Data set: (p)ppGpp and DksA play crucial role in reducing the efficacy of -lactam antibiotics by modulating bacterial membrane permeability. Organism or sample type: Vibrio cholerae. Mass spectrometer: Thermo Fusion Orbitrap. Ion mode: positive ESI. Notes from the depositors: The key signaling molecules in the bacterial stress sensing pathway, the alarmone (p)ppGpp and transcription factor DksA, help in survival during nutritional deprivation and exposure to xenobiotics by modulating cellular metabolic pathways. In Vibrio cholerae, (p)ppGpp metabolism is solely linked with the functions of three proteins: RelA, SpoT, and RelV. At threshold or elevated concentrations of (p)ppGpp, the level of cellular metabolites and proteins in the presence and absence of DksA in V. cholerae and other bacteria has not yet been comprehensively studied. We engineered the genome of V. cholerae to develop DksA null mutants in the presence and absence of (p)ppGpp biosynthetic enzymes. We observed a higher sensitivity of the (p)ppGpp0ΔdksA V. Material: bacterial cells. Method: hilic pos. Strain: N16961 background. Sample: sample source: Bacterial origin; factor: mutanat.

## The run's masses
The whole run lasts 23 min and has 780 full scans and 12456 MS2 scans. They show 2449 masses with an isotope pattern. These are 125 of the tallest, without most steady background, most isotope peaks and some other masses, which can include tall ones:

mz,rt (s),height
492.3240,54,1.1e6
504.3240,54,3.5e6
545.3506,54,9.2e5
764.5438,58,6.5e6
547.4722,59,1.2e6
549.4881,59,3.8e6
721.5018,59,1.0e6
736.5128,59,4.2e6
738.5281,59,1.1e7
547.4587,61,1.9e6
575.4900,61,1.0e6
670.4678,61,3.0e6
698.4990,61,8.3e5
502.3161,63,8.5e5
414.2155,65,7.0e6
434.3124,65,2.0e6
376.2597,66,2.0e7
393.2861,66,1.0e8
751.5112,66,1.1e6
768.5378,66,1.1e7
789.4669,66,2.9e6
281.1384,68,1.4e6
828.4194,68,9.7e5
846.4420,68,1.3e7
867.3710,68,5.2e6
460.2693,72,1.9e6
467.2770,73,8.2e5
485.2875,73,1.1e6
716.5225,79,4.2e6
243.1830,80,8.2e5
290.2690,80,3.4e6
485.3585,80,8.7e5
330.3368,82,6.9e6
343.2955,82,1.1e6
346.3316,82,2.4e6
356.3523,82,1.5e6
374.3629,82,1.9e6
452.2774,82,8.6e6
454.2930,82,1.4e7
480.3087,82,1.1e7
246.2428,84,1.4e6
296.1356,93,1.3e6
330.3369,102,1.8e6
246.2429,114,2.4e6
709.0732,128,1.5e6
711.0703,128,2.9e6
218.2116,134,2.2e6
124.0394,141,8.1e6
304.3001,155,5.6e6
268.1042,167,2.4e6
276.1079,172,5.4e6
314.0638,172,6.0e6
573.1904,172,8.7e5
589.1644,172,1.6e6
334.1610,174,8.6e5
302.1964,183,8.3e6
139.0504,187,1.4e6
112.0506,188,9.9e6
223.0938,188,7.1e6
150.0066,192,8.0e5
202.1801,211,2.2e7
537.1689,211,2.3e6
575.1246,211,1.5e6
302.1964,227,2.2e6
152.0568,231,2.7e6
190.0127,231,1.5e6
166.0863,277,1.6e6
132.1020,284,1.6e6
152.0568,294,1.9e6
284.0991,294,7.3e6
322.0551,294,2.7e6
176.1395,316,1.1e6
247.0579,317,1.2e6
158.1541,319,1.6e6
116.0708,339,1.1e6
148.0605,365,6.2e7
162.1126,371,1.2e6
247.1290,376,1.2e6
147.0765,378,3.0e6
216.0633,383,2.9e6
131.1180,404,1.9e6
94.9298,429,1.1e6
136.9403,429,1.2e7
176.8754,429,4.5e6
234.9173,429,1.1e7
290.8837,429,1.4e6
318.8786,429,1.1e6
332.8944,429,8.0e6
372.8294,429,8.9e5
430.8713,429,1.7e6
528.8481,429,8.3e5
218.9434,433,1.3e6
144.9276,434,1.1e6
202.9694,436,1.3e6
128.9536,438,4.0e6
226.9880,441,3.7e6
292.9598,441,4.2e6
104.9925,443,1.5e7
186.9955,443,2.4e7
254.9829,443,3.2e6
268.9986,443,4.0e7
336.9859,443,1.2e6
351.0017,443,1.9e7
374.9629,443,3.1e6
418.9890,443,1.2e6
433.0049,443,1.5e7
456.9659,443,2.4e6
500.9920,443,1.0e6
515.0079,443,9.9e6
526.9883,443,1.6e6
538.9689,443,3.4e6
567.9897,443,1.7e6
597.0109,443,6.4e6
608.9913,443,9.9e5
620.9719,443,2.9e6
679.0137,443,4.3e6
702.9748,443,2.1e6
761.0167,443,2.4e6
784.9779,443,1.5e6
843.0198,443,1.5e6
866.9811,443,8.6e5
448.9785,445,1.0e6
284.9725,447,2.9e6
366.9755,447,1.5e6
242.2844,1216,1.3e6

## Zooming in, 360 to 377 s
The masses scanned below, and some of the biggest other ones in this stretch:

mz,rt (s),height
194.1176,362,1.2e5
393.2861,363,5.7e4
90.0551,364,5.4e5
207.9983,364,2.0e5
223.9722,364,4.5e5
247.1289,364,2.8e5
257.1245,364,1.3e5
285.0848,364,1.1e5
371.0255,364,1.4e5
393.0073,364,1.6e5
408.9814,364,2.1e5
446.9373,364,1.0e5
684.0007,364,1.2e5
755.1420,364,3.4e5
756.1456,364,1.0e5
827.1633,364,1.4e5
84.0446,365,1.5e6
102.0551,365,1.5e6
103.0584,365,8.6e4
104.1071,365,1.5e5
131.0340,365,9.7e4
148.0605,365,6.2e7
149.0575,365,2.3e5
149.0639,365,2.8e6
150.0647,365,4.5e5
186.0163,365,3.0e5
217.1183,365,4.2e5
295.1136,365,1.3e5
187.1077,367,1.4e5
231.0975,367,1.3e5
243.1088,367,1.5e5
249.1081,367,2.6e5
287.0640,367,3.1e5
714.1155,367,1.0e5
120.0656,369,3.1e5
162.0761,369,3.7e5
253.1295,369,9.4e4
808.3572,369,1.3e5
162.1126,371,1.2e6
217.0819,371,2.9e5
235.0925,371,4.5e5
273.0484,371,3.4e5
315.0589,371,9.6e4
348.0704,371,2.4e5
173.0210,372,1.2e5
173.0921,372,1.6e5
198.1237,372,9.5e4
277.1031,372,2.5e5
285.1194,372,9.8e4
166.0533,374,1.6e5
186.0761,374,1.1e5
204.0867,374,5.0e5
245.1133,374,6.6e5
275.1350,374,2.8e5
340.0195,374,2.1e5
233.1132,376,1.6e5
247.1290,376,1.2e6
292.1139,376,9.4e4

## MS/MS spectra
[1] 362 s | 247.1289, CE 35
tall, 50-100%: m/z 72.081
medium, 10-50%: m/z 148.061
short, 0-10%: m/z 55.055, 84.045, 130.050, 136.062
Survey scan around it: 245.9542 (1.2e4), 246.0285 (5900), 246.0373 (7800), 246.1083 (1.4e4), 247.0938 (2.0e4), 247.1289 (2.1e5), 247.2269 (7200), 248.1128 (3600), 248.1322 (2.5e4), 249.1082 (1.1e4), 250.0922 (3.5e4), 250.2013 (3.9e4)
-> [M+H]+, C10H18N2O5, CC(C)C(N)C(=O)NC(CCC(=O)O)C(=O)O, Val-Glu [level 2] Isomers are not excluded.
Fragment ions: 148.061 C5H10NO4+ (*NC(CCC(=O)O)C(=O)O); 130.050 C5H8NO3+; 84.045 C4H6NO+; 72.081 C4H10N+ valine immonium; 55.055 C4H7+

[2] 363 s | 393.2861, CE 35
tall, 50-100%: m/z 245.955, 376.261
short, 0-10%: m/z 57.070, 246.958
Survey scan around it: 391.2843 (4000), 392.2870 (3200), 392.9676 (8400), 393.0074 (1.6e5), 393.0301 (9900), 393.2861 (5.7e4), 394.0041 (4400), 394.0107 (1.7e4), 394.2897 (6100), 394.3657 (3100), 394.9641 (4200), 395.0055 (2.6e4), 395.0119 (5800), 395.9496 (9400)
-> Best ion formula, uncertain: C21H37N4O3+. A better scan would help confirm this. Much of the strong signal is not assigned to this ion. The spectrum may be mixed.

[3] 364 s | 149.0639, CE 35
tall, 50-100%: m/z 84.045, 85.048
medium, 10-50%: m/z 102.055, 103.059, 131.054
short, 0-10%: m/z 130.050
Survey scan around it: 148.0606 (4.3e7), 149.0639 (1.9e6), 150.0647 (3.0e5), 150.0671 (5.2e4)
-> Composition C5H10NO4+; not identified further. What was isolated is the M+1 isotope of that ion.

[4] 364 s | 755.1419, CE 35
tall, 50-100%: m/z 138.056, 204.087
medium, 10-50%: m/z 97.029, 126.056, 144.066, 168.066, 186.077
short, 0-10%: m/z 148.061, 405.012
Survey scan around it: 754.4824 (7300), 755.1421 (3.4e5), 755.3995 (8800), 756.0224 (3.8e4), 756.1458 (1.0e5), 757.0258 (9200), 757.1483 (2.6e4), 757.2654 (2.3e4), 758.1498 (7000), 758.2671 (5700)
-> Candidate ion formulas, none certain: C22H35N4O23S+ 0.49; C23H36N2O24P+ 0.48. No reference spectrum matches.

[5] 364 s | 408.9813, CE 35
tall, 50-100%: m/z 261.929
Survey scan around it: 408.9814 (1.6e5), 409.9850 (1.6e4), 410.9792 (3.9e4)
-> Candidate ion formulas, none certain: C17H11Cl2N2O4S+ 0.20. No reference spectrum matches.

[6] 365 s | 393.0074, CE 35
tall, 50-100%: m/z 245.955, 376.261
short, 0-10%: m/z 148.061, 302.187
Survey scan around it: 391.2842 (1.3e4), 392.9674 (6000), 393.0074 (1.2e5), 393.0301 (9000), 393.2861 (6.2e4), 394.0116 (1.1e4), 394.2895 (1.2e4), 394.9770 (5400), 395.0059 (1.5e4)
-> Best ion formula, uncertain: C15H15ClKN2O4S+. Another ion of the same compound would help confirm this. Much of the strong signal is not assigned to this ion.

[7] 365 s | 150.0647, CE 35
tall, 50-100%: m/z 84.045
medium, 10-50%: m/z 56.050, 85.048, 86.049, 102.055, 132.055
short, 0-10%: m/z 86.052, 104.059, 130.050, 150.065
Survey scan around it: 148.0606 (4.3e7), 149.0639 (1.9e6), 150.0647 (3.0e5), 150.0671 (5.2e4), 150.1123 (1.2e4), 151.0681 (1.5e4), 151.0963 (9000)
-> Losses from the precursor: H2O to 132.055, CH2O2 + H2O to 86.049. No formula scored well. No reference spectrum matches.

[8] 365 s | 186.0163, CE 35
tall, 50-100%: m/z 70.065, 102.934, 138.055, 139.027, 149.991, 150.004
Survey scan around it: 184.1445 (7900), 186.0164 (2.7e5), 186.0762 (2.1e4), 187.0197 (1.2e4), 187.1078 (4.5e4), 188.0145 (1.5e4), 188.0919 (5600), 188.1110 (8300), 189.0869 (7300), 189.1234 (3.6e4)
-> Composition C5H9KNO4+; not identified further. Another ion of the same compound would help confirm this. Much of the strong signal is not assigned to this ion.

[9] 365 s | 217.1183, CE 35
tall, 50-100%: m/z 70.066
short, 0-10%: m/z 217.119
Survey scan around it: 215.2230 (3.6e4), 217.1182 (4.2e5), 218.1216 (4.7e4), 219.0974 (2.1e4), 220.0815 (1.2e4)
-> Ion C9H17N2O4+, likely [M+H]+ of C9H16N2O4; structure open. Estimated probability 0.93. Likely class: Carboxylic acids and derivatives. A better scan would help confirm this.
Chance of each structure for C9H16N2O4 [M+H]+: prolylthreonine, CC(O)C(NC(=O)C1CCCN1)C(=O)O (42%); H-thr-pro-oh, CC(O)C(N)C(=O)N1CCCC1C(=O)O (4%); none of these (54%)
Fragment ions: 217.119 C9H17N2O4+ (precursor); 70.066 C4H8N+

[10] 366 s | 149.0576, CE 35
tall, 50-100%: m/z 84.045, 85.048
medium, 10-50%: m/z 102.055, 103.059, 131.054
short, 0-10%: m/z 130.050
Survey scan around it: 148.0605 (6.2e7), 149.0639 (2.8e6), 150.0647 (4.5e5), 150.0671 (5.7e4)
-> No formula scored well. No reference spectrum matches. The spectrum may be mixed.

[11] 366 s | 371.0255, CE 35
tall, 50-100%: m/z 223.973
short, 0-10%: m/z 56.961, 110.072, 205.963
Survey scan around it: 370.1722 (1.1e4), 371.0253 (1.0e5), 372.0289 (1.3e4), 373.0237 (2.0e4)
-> Reads as inorganic or metal-containing ion. A better scan would help confirm this. Estimated probability 0.78.

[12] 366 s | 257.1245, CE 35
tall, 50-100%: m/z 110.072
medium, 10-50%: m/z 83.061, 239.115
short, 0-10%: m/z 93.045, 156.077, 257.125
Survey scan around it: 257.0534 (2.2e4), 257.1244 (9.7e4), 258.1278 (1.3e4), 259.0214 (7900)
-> Ion C10H17N4O4+, likely [M+H]+ of C10H16N4O4; structure open. Estimated probability 0.99. Likely class: Carboxylic acids and derivatives.
Chance of each structure for C10H16N4O4 [M+H]+: Histidylthreonine, CC(O)C(NC(=O)C(N)Cc1c[nH]cn1)C(=O)O (42%); Thr-His, CC(O)C(N)C(=O)NC(Cc1cnc[nH]1)C(=O)O (7%); none of these (51%)
Fragment ions: 257.125 C10H17N4O4+ (precursor); 239.115 C10H15N4O3+; 156.077 C6H10N3O2+; 110.072 C5H8N3+; 93.045 C5H5N2+; 83.061 C4H7N2+

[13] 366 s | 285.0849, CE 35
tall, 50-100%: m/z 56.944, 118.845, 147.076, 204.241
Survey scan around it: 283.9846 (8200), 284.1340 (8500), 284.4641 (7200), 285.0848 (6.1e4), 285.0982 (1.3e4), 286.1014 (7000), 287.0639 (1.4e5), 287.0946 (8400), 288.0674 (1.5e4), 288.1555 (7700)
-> Appears at about the same time as scan 1, and together they fit one molecule, C10H18N2O5, as [M+H]+ there and [M+K]+ here. That would make the ion C10H18KN2O5+.

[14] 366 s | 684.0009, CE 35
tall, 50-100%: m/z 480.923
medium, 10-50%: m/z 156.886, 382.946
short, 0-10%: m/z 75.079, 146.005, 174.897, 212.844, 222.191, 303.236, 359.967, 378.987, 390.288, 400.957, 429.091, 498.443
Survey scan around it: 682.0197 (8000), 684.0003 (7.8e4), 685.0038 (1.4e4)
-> Reads as inorganic or metal-containing ion. Estimated probability 0.80.

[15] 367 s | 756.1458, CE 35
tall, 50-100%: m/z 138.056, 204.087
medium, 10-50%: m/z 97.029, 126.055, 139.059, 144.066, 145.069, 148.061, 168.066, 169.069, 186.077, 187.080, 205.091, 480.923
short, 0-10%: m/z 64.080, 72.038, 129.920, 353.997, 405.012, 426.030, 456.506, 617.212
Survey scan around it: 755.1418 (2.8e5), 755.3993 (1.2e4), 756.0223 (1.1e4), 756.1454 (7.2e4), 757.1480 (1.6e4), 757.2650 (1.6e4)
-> No formula scored well. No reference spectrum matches.

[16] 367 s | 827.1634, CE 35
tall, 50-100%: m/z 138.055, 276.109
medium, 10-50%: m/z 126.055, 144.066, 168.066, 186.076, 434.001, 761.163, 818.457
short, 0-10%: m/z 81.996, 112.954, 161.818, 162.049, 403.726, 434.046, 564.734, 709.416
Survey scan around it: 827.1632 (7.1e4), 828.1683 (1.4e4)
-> No formula scored well. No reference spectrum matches.

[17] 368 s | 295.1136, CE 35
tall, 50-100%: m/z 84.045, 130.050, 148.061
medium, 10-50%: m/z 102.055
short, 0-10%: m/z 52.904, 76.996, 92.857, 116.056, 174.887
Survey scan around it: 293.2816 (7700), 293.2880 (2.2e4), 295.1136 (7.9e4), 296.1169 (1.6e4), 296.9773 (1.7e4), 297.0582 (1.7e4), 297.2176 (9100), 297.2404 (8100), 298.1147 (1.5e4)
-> Appears at about the same time as scan 8, and the two masses fit one molecule, C5H9NO4, as [M+K]+ there and [2M+H]+ here. The ion is then C10H19N2O8+.
Fragment ions: 148.061 C5H10NO4+; 130.050 C5H8NO3+; 102.055 C4H8NO2+; 84.045 C4H6NO+

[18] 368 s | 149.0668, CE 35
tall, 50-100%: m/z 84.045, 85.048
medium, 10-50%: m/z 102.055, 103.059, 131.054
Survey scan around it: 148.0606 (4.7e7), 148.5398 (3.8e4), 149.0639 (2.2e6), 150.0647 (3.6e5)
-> No formula scored well. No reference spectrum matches.

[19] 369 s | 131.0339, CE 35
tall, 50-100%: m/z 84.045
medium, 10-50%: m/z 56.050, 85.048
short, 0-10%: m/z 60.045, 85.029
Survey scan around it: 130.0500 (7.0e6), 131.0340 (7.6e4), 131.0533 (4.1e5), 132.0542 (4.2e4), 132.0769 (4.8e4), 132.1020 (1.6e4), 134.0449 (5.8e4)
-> Ion C5H7O4+, likely [M+H]+ of C5H6O4; structure open. Much of the strong signal is not assigned to this ion. The spectrum may be mixed.

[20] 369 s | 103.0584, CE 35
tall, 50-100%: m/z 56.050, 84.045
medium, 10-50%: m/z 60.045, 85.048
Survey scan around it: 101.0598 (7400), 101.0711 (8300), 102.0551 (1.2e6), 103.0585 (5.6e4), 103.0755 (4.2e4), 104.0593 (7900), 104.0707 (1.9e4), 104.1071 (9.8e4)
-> Composition C4H8NO2+; not identified further. What was isolated is the M+1 isotope of that ion. Estimated probability 0.98.

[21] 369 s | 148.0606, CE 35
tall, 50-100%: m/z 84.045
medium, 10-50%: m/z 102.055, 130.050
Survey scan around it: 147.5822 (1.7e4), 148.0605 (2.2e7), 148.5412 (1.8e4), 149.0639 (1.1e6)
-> Comes out with scan 8, and together they fit one molecule, C5H9NO4, as [M+K]+ there and [M+H]+ here. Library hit: glutamic acid; C5H9NO4; [M+H]+; NC(CCC(=O)O)C(=O)O. (Organic acids and derivatives > Carboxylic acids and derivatives).
Fragment ions: 130.050 C5H8NO3+; 102.055 C4H8NO2+; 84.045 C4H6NO+

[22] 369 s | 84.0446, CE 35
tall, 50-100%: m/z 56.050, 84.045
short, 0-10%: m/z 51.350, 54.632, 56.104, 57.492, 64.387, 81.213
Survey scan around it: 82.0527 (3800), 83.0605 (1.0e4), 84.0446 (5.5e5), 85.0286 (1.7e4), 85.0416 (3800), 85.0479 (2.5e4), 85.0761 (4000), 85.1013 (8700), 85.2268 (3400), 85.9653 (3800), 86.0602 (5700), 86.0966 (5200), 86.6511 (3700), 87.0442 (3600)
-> Comes out with scan 21, whose fragments include this mass, so it may be a piece formed before the scan. Without that clue: Composition C4H6NO+; not identified further. Possibly formed in the source. Estimated probability 0.98.
Fragment ions: 84.045 C4H6NO+ (precursor); 56.050 C3H6N+

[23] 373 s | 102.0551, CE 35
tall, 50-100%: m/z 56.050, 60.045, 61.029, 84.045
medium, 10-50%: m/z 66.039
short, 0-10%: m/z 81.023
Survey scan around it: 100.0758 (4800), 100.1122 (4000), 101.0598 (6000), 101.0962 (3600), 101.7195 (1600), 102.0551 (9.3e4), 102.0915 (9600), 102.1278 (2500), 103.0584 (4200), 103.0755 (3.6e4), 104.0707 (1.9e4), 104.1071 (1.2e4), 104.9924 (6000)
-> Appears at about the same time as scan 21, whose fragments include this mass, so it may be a piece broken off in the ion source. Going by this scan only: Composition C4H8NO2+; not identified further. Possibly formed in the source. Estimated probability 1.00.
Fragment ions: 84.045 C4H6NO+; 61.029 C2H5O2+; 60.045 C2H6NO+; 56.050 C3H6N+

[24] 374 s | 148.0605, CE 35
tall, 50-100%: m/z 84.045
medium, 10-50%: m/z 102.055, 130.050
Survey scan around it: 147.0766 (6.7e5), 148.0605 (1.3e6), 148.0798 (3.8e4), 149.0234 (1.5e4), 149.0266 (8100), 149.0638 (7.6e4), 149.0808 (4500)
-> Comes out with scan 8, and the two masses fit one molecule, C5H9NO4, as [M+K]+ there and [M+H]+ here. Neutral formula C5H9NO4 ([M+H]+); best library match glutamic acid, SMILES NC(CCC(=O)O)C(=O)O. No standard was run, so an isomer is possible. Class: Organic acids and derivatives / Carboxylic acids and derivatives.
Fragment ions: 130.050 C5H8NO3+; 102.055 C4H8NO2+; 84.045 C4H6NO+

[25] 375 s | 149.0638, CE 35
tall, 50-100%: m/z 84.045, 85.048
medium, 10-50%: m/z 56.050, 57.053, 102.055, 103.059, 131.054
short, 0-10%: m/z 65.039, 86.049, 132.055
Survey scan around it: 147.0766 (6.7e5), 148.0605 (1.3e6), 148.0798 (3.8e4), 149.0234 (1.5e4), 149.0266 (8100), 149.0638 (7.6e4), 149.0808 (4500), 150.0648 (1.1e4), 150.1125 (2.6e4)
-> Composition C5H10NO4+; not identified further. What was isolated is the M+1 isotope of that ion.

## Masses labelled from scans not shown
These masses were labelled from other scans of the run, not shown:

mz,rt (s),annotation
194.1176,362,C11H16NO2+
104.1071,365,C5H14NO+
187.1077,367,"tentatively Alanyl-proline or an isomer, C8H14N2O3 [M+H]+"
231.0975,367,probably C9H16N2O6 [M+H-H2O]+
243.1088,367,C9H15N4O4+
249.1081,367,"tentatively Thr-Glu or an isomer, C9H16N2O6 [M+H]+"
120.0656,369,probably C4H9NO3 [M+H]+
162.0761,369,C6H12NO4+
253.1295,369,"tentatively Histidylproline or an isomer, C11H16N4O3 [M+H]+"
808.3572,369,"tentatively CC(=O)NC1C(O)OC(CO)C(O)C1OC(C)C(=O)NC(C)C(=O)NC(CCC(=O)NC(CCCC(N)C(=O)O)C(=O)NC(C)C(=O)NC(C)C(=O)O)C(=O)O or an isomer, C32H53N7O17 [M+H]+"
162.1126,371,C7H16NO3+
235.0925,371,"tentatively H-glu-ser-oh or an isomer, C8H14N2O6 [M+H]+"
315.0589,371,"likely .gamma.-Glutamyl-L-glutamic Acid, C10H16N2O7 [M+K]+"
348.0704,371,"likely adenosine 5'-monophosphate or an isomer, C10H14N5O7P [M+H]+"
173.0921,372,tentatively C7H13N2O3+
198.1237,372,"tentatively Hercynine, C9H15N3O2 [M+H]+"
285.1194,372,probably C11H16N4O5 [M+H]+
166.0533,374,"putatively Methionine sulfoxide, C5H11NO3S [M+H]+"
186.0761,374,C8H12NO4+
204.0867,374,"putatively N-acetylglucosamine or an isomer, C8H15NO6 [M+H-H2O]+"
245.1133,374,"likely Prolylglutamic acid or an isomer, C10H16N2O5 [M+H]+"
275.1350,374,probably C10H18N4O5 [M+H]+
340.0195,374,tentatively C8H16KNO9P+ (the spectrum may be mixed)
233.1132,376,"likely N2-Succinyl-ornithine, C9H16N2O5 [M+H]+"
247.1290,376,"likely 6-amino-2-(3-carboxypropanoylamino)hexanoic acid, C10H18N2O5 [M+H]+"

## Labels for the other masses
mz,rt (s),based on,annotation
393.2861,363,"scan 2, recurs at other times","tentatively C21H37N4O3+ (the spectrum may be mixed) (perhaps background, or a peak's tail)"
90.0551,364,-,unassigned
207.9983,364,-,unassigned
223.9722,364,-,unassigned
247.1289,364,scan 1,"putatively Val-Glu, C10H18N2O5 [M+H]+"
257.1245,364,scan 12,probably C10H16N4O4 [M+H]+
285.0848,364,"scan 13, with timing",probably [M+K]+ of the molecule that gives 247.1289 (putatively Val-Glu)
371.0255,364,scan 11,probably an inorganic or metal-containing ion
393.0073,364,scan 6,tentatively C15H15ClKN2O4S+ (the spectrum may be mixed)
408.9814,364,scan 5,unassigned
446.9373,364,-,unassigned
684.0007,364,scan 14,probably an inorganic or metal-containing ion
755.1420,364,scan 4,unassigned
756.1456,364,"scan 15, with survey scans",probably an isotope peak of 755.1420
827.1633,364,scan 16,unassigned
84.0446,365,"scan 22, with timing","C4H6NO+, probably an in-source fragment of the molecule that gives 148.0605 (putatively glutamic acid)"
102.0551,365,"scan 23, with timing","C4H8NO2+, probably an in-source fragment of the molecule that gives 148.0605 (putatively glutamic acid)"
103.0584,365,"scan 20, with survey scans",probably an isotope peak of 102.0551
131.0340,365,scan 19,probably C5H6O4 [M+H]+ (the spectrum may be mixed)
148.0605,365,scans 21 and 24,"putatively glutamic acid, C5H9NO4 [M+H]+"
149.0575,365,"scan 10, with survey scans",probably an isotope peak of 148.0605
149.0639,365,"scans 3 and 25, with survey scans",probably an isotope peak of 148.0605
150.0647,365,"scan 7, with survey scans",probably an isotope peak of 148.0605
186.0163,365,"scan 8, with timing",probably [M+K]+ of the molecule that gives 148.0605 (putatively glutamic acid)
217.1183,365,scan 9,probably C9H16N2O4 [M+H]+
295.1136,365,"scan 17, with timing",probably [2M+H]+ of the molecule that gives 148.0605 (putatively glutamic acid)
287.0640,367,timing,probably [M+K]+ of the molecule that gives 249.1081 (tentatively Thr-Glu or an isomer)
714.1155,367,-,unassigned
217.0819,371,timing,probably [M+H-H2O]+ of the molecule that gives 235.0925 (tentatively H-glu-ser-oh or an isomer)
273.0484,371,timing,probably [M+K]+ of the molecule that gives 235.0925 (tentatively H-glu-ser-oh or an isomer)
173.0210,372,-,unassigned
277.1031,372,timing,probably [M+H]+ of the molecule that gives 315.0589 (likely .gamma.-Glutamyl-L-glutamic Acid)
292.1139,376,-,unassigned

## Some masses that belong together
- At 364 s, 2 masses probably come from one molecule, putatively Val-Glu (C10H18N2O5): 247.1289 [M+H]+ and 285.0848 [M+K]+.
- At 365 s, 5 masses probably come from one molecule, putatively glutamic acid (C5H9NO4): 148.0605 [M+H]+, 186.0163 [M+K]+, 295.1136 [2M+H]+, 84.0446 fragment and 102.0551 fragment.
- At 367 s, 2 masses probably come from one molecule, tentatively Thr-Glu or an isomer (C9H16N2O6): 249.1081 [M+H]+ and 287.0640 [M+K]+.
- At 371 s, 2 masses probably come from one molecule, likely .gamma.-Glutamyl-L-glutamic Acid (C10H16N2O7): 315.0589 [M+K]+ and 277.1031 [M+H]+.
- At 371 s, 3 masses probably come from one molecule, tentatively H-glu-ser-oh or an isomer (C8H14N2O6): 235.0925 [M+H]+, 273.0484 [M+K]+ and 217.0819 [M+H-H2O]+.